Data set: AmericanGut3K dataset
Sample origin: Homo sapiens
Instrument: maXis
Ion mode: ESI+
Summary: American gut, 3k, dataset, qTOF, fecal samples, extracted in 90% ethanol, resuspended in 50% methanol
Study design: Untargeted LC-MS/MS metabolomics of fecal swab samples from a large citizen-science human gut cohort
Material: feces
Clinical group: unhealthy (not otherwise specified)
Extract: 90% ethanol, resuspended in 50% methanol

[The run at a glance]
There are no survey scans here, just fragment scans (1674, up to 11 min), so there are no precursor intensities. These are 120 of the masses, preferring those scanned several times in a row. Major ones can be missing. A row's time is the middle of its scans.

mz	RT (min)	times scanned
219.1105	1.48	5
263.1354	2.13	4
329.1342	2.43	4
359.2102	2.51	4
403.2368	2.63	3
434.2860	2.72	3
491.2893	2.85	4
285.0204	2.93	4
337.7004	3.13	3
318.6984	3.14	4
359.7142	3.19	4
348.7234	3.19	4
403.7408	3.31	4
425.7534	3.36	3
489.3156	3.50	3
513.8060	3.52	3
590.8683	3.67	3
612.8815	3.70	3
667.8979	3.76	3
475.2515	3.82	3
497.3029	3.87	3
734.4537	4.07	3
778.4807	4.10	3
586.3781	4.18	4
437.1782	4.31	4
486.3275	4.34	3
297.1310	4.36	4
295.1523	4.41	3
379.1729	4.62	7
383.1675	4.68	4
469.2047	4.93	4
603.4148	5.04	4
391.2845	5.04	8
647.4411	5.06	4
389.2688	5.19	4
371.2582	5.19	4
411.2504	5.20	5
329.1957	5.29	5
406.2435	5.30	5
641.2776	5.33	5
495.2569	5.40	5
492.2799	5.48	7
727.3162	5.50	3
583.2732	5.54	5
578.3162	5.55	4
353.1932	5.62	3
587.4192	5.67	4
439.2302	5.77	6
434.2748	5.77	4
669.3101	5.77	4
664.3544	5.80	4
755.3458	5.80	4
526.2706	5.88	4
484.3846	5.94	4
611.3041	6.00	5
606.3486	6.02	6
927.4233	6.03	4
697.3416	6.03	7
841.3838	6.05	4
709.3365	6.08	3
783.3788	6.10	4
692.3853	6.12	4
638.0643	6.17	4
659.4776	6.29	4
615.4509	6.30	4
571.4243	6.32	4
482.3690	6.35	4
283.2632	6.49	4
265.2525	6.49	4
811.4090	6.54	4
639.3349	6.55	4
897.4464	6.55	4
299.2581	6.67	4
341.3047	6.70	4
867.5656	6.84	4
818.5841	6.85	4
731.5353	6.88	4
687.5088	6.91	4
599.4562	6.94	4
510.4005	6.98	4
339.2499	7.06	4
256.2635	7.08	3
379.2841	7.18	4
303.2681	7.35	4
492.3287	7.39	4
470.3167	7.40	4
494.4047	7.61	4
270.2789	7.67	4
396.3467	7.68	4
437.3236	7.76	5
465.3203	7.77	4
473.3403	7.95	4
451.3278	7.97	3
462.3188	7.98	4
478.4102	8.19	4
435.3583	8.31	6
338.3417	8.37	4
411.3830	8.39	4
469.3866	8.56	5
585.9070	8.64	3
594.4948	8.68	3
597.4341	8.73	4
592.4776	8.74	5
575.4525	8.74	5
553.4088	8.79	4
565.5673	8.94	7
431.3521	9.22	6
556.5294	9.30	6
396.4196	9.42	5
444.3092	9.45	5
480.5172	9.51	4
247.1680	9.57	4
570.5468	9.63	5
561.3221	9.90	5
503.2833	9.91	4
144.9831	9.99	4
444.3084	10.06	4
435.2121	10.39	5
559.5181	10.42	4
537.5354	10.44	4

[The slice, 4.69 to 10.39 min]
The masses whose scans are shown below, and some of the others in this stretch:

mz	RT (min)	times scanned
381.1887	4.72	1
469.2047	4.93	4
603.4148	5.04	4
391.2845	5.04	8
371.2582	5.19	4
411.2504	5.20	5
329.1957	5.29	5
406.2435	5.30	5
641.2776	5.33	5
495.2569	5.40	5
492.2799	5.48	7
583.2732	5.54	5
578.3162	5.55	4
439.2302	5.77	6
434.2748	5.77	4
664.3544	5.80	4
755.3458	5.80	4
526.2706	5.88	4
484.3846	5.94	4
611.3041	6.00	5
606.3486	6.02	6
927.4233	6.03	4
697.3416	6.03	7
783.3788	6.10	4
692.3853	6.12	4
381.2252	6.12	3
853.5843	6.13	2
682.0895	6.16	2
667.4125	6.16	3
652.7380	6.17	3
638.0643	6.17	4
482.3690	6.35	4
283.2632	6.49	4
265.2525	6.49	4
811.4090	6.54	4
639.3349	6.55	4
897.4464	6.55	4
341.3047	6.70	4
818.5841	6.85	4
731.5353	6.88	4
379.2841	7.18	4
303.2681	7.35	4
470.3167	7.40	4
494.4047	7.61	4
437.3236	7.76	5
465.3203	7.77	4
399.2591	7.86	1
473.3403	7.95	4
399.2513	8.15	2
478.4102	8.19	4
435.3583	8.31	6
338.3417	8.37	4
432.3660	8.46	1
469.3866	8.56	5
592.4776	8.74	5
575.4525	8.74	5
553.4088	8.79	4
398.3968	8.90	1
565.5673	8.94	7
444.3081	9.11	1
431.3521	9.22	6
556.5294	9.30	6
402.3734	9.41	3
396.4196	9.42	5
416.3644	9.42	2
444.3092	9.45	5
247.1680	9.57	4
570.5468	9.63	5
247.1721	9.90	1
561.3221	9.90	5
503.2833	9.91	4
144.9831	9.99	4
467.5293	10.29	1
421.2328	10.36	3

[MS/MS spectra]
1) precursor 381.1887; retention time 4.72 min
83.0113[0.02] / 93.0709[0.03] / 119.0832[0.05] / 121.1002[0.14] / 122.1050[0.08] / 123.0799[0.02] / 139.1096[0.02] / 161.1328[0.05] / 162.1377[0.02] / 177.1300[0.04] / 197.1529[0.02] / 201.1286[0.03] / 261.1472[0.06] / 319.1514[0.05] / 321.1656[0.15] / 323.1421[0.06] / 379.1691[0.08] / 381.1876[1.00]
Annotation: Likely formula C18H30O7 ([M+Na]+, ion C18H30NaO7+). Estimated probability 0.93.
Chance of each structure for C18H30O7 [M+Na]+: 2-[6-(2,4-diacetyloxybutyl)-3-methyloxan-2-yl]ethyl acetate, CC(=O)OCCC(CC1CCC(C)C(CCOC(C)=O)O1)OC(C)=O (15%); not listed (85%)

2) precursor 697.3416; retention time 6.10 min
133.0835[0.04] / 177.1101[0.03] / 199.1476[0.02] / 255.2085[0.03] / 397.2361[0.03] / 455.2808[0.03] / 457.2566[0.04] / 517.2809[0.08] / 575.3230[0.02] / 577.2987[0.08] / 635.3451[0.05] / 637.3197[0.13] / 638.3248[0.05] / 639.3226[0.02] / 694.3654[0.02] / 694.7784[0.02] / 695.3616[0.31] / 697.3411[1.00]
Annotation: Precursor loses C2H4O2 to 637.3197. Ion formula probably C33H54NaO14+. This scan alone may not settle the call.

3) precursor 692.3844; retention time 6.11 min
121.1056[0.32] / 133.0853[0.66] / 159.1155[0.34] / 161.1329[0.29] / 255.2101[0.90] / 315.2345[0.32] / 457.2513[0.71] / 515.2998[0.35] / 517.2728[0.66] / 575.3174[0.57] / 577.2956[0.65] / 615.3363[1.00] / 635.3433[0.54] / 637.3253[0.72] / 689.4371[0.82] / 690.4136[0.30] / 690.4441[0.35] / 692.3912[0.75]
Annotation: Small ions: 161.1329 C12H17+.

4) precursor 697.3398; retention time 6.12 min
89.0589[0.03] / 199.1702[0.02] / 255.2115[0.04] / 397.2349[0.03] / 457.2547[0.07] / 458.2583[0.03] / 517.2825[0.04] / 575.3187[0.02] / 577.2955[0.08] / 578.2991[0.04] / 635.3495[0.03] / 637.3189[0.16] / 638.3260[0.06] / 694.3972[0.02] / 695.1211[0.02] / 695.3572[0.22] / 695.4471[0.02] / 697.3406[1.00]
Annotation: Precursor loses C2H4O2 to 637.3189. Ion formula probably C33H54NaO14+. This scan alone may not settle the call. Estimated probability 0.80.

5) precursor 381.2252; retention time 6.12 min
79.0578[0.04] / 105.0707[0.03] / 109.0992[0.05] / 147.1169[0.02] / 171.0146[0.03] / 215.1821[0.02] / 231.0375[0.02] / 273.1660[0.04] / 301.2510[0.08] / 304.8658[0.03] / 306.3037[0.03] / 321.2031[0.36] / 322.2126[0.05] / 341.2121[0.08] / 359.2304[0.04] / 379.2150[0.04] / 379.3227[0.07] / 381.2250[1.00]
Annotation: Precursor loses C2H4O2 to 321.2031. Ion formula probably C19H34NaO6+. This scan alone may not settle the call. Estimated probability 0.80.

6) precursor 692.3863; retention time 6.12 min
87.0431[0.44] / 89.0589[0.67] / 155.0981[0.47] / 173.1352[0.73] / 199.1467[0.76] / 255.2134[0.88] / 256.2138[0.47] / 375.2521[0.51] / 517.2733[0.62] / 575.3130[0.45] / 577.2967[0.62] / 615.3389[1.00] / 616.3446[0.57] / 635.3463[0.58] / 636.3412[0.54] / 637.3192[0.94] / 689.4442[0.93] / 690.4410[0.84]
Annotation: Ion formula probably C33H58NO14+. This scan alone may not settle the call. Estimated probability 0.79.

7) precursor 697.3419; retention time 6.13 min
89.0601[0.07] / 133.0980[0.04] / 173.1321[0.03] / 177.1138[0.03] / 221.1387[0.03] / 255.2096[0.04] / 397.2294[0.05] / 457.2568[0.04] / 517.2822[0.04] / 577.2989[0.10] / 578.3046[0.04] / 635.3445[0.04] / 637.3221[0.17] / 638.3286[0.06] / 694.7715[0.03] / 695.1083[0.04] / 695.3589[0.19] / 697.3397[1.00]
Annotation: Precursor loses C2H4O2 to 637.3221. Ion formula probably C33H54NaO14+. This scan alone may not settle the call. Estimated probability 0.80.

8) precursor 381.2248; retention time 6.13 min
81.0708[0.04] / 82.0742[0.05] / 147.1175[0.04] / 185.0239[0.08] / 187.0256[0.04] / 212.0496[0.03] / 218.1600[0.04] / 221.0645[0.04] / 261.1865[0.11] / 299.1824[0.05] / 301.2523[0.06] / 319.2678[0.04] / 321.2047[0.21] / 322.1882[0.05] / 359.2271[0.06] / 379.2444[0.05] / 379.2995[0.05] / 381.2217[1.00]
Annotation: Precursor loses C2H4O2 to 321.2047. Ion formula probably C19H34NaO6+. This scan alone may not settle the call.

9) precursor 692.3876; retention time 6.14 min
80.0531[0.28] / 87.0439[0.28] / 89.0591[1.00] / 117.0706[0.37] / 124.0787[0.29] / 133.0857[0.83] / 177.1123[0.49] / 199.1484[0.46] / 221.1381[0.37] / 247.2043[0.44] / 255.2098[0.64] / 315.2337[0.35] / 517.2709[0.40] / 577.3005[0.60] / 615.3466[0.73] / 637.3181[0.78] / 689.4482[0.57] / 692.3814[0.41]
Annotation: Ion formula probably C33H58NO14+. This scan alone may not settle the call. Estimated probability 0.76.

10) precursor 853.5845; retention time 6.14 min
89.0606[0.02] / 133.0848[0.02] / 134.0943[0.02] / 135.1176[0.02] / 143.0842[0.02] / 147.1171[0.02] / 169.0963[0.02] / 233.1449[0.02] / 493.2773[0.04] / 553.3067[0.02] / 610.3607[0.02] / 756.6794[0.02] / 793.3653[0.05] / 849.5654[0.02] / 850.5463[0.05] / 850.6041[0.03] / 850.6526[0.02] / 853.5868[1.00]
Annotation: Ion formula probably C42H86NaO15+. Another ion of the same compound would help confirm this.

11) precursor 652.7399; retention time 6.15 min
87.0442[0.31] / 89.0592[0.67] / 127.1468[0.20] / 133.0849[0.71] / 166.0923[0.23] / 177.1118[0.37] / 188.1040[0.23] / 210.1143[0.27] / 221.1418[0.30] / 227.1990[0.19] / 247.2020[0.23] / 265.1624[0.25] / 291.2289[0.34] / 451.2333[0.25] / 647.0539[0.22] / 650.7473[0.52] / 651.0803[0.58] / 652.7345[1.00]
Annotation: Small ions: 89.0592 C4H9O2+, 87.0442 C4H7O2+.

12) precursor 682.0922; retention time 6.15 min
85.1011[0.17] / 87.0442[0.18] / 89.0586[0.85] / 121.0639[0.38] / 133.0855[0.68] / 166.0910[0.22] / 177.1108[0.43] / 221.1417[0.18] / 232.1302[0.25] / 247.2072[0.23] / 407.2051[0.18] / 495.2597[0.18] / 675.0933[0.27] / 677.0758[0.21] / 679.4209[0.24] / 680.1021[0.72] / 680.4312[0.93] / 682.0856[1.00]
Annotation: Small ions: 89.0586 C4H9O2+, 87.0442 C4H7O2+, 85.1011 C6H13+.

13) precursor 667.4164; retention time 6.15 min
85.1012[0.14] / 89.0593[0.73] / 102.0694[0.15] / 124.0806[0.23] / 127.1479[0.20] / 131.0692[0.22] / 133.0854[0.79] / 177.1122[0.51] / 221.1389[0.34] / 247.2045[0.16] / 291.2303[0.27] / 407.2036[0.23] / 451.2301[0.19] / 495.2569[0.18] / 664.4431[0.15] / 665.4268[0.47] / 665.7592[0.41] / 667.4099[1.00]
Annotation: Small ions: 127.1479 C9H19+, 89.0593 C4H9O2+, 85.1012 C6H13+.

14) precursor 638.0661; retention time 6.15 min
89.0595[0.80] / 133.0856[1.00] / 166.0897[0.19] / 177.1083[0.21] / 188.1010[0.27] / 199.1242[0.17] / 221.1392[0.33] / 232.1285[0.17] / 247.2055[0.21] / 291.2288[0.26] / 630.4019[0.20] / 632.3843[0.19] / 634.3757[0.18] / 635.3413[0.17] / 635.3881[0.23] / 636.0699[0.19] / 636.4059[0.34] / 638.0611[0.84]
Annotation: Small ions: 89.0595 C4H9O2+.

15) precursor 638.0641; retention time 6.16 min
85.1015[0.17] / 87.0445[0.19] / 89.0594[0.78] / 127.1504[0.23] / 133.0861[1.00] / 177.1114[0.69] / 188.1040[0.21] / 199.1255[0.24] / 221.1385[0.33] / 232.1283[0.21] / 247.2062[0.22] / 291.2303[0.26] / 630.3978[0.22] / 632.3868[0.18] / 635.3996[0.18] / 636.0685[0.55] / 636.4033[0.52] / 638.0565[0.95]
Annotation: Small ions: 133.0861 C6H13O3+, 89.0594 C4H9O2+, 87.0445 C4H7O2+, 85.1015 C6H13+.

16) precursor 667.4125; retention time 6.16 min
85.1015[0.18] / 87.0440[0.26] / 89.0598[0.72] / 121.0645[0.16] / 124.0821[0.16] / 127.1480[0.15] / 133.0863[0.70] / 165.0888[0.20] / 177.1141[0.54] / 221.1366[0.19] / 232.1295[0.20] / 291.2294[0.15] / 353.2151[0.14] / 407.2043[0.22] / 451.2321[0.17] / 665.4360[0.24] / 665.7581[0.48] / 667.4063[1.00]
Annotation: Small ions: 133.0863 C6H13O3+, 127.1480 C9H19+, 89.0598 C4H9O2+, 87.0440 C4H7O2+, 85.1015 C6H13+.

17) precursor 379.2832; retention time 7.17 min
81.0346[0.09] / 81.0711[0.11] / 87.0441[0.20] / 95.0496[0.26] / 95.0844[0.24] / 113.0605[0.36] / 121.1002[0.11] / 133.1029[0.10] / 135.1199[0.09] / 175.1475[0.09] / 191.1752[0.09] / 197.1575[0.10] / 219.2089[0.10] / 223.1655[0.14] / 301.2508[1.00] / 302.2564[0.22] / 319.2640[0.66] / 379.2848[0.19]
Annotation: Composition C23H39O4+; not identified further. Estimated probability 1.00.

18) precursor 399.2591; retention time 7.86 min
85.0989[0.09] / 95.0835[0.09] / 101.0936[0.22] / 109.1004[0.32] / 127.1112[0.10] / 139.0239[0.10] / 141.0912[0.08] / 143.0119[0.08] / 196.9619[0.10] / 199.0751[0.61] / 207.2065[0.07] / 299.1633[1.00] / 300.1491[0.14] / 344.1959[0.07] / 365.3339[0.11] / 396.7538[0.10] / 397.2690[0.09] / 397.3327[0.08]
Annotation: Small ions: 141.0912 C8H13O2+, 109.1004 C8H13+.

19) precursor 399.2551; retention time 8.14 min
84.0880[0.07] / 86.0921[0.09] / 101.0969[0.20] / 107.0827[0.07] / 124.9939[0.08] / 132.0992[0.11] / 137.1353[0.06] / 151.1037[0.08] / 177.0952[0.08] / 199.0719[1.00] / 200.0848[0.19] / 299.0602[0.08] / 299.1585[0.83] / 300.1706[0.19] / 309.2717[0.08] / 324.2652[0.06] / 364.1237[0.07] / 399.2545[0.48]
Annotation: Small ions: 101.0969 C6H13O+.

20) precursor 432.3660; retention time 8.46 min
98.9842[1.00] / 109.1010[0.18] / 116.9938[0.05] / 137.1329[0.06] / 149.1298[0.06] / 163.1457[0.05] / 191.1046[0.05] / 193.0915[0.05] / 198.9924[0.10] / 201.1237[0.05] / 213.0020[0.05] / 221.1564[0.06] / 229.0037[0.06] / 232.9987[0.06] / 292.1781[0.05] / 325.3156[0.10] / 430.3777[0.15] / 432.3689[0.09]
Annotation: Small ions: 137.1329 C10H17+, 109.1010 C8H13+.

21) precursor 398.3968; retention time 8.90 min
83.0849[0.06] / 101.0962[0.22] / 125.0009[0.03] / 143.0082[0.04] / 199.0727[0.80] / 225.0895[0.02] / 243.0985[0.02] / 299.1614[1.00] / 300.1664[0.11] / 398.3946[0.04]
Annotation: Ion formula probably C25H52NO2+. This scan alone may not settle the call. Some main peaks are unassigned, so the spectrum may be mixed.

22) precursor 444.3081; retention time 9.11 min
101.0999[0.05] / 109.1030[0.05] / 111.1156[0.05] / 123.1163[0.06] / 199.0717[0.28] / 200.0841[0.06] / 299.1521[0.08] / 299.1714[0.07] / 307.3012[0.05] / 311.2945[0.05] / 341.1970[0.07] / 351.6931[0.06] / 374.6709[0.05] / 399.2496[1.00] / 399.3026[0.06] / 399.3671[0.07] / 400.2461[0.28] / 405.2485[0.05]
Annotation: Precursor loses C2H7N to 399.2496. Small ions: 123.1163 C9H15+, 111.1156 C8H15+.

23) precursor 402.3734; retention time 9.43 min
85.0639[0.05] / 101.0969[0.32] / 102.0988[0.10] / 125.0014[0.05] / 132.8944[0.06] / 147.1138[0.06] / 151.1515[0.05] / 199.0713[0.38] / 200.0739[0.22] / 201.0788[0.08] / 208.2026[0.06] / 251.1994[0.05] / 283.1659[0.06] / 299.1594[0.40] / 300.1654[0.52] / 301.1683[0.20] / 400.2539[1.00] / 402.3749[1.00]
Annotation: Ion formula probably C27H48NO+. This scan alone may not settle the call. Some main peaks are unassigned, so the spectrum may be mixed.

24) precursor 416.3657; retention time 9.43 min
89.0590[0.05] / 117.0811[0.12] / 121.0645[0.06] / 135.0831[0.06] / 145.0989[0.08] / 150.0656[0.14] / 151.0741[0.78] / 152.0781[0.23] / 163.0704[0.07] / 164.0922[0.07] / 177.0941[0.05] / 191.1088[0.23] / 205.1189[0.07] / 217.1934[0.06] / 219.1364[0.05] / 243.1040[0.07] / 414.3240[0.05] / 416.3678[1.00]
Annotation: Small ions: 89.0590 C4H9O2+.

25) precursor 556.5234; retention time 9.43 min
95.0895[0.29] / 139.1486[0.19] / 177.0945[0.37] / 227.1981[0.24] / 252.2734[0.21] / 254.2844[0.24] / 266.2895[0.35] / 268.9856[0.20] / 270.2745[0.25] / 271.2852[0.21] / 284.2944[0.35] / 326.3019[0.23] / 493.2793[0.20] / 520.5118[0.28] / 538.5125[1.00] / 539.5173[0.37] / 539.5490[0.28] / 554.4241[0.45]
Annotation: Precursor loses H2O to 538.5125. Small ions: 139.1486 C10H19+.

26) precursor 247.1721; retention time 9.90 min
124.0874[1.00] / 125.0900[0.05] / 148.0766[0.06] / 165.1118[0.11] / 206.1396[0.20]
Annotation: Composition C16H23O2+; not identified further. Estimated probability 0.92.

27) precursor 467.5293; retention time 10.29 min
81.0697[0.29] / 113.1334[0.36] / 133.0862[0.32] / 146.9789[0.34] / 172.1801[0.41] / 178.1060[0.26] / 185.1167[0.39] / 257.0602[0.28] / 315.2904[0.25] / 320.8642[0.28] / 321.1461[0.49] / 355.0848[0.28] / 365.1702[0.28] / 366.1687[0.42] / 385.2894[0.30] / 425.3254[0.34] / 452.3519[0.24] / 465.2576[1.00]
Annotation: Small ions: 172.1801 C9H22N3+, 133.0862 C6H13O3+, 81.0697 C6H9+.

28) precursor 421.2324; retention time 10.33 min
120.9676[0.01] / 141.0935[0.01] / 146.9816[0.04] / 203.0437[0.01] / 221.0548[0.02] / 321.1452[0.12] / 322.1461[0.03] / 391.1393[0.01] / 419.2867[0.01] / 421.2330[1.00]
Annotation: Level 2: Tri(butoxyethyl)phosphate | C18H39O7P | [M+Na]+ | CCCCOCCOP(=O)(OCCOCCCC)OCCOCCCC. (Organic acids and derivatives / Organic phosphoric acids and derivatives)

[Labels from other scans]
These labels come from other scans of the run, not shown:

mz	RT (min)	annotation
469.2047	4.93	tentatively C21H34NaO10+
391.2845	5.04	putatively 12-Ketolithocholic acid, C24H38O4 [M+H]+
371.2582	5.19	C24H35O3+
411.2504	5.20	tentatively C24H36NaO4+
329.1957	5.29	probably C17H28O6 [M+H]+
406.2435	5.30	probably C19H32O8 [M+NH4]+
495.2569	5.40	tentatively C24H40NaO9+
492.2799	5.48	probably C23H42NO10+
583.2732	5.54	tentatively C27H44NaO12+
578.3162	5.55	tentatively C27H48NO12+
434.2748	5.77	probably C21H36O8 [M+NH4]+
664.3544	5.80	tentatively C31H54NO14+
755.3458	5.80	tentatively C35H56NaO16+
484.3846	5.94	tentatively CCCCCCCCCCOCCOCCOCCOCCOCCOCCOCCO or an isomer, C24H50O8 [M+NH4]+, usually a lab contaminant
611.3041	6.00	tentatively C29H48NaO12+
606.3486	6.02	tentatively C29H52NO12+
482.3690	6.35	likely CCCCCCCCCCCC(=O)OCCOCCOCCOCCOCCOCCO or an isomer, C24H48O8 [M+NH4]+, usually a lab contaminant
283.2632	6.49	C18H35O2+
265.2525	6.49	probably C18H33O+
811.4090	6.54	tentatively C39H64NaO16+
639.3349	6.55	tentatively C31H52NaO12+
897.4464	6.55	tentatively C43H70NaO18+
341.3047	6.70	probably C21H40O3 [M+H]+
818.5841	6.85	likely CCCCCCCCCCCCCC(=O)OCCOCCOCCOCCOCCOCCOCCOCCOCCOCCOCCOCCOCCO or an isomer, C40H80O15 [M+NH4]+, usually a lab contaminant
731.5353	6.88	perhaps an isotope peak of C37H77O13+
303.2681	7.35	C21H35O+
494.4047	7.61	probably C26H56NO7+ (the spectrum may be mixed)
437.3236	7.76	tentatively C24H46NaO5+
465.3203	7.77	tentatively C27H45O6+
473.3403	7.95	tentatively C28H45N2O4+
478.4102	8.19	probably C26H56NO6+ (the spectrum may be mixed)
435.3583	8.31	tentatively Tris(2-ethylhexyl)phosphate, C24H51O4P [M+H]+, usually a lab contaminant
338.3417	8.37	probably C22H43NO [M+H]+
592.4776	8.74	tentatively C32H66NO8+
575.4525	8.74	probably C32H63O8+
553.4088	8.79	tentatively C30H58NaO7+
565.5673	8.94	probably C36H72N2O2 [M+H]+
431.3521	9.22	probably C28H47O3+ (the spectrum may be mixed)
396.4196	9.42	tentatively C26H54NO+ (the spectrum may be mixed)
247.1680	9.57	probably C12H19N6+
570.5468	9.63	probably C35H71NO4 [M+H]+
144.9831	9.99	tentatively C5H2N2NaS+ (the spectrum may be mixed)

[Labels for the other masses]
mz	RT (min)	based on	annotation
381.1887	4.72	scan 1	probably C18H30O7 [M+Na]+
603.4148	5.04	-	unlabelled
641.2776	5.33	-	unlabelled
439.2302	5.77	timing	probably [M+Na]+ of the molecule that gives 434.2748 (C21H36O8)
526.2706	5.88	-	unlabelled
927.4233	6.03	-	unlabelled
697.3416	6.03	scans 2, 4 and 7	tentatively C33H54NaO14+
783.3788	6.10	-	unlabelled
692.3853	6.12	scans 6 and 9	tentatively C33H58NO14+
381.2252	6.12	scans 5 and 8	tentatively C19H34NaO6+
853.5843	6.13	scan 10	tentatively C42H86NaO15+
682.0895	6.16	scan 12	unlabelled
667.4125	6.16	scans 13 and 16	unlabelled
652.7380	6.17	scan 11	unlabelled
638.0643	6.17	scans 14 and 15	unlabelled
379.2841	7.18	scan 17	C23H39O4+
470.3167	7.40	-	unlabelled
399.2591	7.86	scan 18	unlabelled
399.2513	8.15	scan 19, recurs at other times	unlabelled (perhaps background, or a peak's tail)
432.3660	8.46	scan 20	unlabelled
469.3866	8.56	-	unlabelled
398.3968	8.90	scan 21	tentatively C25H52NO2+ (the spectrum may be mixed)
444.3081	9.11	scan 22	unlabelled
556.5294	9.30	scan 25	unlabelled
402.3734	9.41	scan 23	tentatively C27H48NO+ (the spectrum may be mixed)
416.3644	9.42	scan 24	unlabelled
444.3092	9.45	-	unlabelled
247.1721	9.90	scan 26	C16H23O2+
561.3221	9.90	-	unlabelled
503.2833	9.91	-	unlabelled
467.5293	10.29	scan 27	unlabelled
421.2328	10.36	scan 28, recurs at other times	putatively Tri(butoxyethyl)phosphate, C18H39O7P [M+Na]+, usually a lab contaminant (perhaps background, or a peak's tail)

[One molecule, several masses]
- At 5.77 min, 2 masses probably come from one molecule, C21H36O8: 434.2748 [M+NH4]+ and 439.2302 [M+Na]+.